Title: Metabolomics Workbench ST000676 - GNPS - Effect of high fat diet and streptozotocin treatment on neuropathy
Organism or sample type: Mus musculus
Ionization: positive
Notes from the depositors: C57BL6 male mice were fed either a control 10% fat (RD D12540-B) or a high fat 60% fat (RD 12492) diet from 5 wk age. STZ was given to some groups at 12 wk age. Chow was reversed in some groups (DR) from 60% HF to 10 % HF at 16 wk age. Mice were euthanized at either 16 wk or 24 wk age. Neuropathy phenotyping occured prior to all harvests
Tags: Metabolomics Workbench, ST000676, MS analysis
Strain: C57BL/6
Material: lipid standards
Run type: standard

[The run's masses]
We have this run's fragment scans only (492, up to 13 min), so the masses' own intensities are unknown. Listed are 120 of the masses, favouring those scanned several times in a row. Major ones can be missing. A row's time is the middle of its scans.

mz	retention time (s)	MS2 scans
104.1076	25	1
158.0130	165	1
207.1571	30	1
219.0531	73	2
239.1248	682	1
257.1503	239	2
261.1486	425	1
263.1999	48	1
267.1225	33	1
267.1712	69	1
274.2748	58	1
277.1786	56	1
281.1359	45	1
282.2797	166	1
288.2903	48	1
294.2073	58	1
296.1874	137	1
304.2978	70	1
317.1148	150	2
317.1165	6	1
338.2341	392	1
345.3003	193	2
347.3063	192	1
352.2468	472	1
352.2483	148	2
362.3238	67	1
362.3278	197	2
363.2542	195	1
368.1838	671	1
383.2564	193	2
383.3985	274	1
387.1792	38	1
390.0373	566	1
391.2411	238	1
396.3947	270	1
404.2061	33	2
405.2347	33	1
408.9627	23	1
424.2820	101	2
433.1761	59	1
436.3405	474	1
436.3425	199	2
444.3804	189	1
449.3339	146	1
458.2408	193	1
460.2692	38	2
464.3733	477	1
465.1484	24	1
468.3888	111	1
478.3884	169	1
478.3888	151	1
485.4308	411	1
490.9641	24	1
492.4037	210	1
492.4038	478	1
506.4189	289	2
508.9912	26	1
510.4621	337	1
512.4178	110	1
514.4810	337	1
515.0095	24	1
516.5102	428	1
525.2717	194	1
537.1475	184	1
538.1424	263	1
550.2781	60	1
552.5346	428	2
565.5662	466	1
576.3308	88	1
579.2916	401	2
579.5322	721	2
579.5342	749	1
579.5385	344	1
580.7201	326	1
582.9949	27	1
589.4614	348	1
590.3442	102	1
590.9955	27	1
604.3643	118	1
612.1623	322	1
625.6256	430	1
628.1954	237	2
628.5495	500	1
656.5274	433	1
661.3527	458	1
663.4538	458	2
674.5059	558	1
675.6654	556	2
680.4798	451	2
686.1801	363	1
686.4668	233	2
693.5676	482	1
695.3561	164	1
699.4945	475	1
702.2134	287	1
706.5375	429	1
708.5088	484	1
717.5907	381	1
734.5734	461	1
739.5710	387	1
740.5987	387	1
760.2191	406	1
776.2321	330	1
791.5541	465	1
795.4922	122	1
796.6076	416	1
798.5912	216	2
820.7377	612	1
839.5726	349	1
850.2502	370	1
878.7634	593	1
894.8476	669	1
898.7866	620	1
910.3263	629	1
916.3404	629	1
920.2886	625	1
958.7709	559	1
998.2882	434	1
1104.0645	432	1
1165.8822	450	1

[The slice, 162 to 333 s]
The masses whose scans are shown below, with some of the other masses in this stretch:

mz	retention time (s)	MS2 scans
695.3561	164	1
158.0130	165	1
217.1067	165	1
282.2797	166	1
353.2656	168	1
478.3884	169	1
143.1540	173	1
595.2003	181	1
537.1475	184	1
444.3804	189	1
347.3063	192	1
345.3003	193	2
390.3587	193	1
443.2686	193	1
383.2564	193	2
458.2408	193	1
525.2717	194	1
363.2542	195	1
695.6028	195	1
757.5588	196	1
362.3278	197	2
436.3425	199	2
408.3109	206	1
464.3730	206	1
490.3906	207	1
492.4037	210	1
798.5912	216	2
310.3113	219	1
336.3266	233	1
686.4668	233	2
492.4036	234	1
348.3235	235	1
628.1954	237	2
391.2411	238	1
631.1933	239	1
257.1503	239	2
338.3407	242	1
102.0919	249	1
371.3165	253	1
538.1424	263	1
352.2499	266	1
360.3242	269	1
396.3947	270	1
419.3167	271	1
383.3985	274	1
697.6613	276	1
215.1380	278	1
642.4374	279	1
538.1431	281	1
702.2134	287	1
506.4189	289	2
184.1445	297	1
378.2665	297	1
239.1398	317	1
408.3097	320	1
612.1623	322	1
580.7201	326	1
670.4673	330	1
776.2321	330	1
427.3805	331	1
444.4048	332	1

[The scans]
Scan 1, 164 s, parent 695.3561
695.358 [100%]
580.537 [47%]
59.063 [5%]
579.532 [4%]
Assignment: Ion formula probably C35H57N2O8P2+. This ion alone may not settle the call.

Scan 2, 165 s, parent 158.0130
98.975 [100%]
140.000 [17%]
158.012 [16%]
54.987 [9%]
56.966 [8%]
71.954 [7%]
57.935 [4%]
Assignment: Likely inorganic or metal-containing ion.

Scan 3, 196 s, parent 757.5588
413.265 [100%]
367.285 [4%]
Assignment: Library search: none. Tentative formulas, best first: C44H78NaO8+ 0.18.

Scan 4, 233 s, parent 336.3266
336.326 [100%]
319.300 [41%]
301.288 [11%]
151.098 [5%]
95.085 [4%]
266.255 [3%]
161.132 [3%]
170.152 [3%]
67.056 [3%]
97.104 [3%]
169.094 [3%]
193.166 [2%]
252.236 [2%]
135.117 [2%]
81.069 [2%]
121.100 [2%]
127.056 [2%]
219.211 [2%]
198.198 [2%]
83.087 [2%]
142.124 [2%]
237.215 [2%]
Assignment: Ion formula probably C22H42NO+.

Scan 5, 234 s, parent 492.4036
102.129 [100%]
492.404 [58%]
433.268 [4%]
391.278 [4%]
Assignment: Ion formula probably C30H54NO4+.

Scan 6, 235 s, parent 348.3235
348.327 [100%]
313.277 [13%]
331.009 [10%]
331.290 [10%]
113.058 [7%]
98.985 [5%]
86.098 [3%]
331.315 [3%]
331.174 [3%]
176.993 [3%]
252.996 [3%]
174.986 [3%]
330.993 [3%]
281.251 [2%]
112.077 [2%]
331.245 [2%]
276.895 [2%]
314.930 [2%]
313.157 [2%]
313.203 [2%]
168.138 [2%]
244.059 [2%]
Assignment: Ion formula probably C23H42NO+.

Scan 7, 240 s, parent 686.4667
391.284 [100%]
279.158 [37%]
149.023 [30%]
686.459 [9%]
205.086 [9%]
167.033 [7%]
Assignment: Ion formula probably C40H64NO8+. This ion alone may not settle the call.

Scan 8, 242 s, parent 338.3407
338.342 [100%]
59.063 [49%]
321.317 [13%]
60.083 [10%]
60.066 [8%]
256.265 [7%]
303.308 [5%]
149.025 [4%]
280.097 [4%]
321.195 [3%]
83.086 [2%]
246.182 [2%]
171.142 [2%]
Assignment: Ion formula C22H44NO+; adduct and structure open. This scan alone may not settle the call.

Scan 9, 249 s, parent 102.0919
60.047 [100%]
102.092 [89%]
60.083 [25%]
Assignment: Ion formula probably C5H12NO+.

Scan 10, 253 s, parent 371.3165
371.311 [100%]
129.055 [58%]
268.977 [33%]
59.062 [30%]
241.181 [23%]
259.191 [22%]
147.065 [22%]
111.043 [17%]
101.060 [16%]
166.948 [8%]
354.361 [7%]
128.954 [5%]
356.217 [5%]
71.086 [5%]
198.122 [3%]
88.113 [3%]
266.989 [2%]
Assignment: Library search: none. No confident formula. Small ions: 129.055 C6H9O3+, 71.086 C5H11+.

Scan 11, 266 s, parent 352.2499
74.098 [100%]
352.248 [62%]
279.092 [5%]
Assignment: Ion formula probably C20H34NO4+. This scan alone may not settle the call.

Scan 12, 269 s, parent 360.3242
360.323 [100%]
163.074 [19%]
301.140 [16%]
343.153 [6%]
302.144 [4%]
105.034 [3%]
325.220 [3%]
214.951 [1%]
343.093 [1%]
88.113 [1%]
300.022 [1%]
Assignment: Ion formula C22H43NNaO+; adduct and structure open. This ion alone may not settle the call.

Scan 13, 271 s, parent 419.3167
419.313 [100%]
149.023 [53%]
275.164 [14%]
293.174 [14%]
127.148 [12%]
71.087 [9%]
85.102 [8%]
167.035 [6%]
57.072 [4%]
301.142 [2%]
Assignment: Likely Diisononyl phthalate, CC(C)CCCCCCOC(=O)c1ccccc1C(=O)OCCCCCCC(C)C or a close isomer (C26H42O4, [M+H]+).

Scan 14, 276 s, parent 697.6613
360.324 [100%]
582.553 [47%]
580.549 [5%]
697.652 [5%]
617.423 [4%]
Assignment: Ion formula probably C44H86N2NaO2+. This scan alone may not settle the call.

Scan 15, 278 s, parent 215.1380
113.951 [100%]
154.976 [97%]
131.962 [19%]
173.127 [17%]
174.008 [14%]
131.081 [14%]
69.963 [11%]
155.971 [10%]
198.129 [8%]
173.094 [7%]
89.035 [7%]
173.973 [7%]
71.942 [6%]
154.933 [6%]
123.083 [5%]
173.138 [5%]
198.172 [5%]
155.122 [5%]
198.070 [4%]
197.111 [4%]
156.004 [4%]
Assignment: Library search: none. No confident formula. Neutral losses: C2H2O to 173.127. Small ions: 131.081 C5H11N2O2+.

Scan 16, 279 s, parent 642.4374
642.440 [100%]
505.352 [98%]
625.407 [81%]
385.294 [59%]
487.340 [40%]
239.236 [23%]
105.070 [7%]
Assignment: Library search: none. Tentative formulas, best first: C38H60NO7+ 0.63. Small ions: 105.070 C8H9+.

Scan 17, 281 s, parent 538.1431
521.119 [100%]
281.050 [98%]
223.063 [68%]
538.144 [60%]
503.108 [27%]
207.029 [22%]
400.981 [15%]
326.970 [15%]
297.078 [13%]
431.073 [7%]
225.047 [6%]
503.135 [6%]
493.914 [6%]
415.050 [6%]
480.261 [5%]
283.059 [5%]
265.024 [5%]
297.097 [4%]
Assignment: Likely siloxane background ion.

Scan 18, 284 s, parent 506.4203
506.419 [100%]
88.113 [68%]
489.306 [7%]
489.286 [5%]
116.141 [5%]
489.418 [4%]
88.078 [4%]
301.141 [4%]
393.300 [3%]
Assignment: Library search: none. Tentative formulas, best first: C31H56NO4+ 0.26. Small ions: 88.113 C5H14N+.

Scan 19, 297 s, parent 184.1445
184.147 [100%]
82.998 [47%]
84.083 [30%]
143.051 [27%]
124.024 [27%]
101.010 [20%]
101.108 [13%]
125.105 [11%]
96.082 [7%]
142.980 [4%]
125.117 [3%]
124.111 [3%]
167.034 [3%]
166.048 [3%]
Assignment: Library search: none. No confident formula. Small ions: 101.108 C5H13N2+, 96.082 C6H10N+.

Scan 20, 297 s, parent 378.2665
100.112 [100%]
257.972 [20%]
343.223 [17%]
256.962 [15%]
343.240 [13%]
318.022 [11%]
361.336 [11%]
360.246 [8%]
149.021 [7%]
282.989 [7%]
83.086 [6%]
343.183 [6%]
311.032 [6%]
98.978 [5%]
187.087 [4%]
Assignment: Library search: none. No confident formula. Small ions: 100.112 C6H14N+, 83.086 C6H11+.

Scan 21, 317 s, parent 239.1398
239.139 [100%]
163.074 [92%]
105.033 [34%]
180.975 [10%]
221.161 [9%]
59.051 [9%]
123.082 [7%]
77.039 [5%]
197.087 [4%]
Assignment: Ion formula probably C12H19N2O3+. This scan alone may not settle the call.

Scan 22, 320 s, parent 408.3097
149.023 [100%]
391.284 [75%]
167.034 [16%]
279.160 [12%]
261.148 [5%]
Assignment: Ion C24H42NO4+, likely [M+NH4]+ of C24H38O4; structure open.

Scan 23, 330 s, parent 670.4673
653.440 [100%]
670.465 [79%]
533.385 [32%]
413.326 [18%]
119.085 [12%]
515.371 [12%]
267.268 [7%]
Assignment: Ion C40H64NO7+, likely [M+NH4]+ of C40H60O7; structure open.

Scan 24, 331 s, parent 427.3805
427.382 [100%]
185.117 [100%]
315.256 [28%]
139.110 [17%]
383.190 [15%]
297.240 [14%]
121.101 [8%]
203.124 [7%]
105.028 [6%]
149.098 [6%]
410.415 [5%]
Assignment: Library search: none. Tentative formulas, best first: C26H51O4+ 0.19. Small ions: 121.101 C9H13+.

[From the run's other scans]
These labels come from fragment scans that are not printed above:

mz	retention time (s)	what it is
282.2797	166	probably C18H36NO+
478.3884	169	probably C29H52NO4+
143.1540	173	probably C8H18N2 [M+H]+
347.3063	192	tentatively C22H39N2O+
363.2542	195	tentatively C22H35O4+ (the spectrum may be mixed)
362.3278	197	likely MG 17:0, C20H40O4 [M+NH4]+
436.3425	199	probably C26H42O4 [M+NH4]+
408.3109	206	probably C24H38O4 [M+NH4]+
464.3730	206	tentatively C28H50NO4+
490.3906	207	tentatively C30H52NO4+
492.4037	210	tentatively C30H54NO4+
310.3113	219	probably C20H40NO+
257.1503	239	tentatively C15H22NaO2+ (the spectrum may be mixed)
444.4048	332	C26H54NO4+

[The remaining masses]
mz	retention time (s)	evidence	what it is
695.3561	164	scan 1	tentatively C35H57N2O8P2+
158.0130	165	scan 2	probably an inorganic or metal-containing ion
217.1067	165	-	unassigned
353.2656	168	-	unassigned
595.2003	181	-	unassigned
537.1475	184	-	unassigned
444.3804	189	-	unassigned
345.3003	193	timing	probably [M+H]+ of the molecule that gives 362.3278 (likely MG 17:0)
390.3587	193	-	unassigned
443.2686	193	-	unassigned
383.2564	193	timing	probably [M+K]+ of the molecule that gives 362.3278 (likely MG 17:0)
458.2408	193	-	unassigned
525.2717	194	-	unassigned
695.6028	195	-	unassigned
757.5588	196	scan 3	unassigned
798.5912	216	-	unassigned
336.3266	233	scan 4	tentatively C22H42NO+
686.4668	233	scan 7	tentatively C40H64NO8+
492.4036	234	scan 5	tentatively C30H54NO4+
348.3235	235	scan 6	tentatively C23H42NO+
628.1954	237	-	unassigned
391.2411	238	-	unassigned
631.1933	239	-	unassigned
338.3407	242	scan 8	probably C22H44NO+
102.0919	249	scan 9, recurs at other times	tentatively C5H12NO+ (perhaps background, or a peak's tail)
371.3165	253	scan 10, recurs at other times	unassigned (perhaps background, or a peak's tail)
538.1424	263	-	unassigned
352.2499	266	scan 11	tentatively C20H34NO4+
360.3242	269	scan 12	probably C22H43NNaO+
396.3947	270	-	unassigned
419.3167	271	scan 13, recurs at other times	likely Diisononyl phthalate or an isomer, C26H42O4 [M+H]+, usually a lab contaminant (perhaps background, or a peak's tail)
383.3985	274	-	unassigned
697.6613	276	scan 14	tentatively C44H86N2NaO2+
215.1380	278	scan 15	unassigned
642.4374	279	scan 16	unassigned
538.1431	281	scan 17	probably a siloxane background ion
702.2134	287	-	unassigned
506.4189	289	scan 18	unassigned
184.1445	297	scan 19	unassigned
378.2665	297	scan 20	unassigned
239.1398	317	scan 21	tentatively C12H19N2O3+
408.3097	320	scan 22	probably C24H38O4 [M+NH4]+
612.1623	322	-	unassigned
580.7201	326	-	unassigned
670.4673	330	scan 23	probably C40H60O7 [M+NH4]+
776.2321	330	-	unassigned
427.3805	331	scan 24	unassigned

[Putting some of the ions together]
- At 197 s, 3 masses probably come from one molecule, likely MG 17:0 (C20H40O4): 362.3278 [M+NH4]+, 345.3003 [M+H]+ and 383.2564 [M+K]+.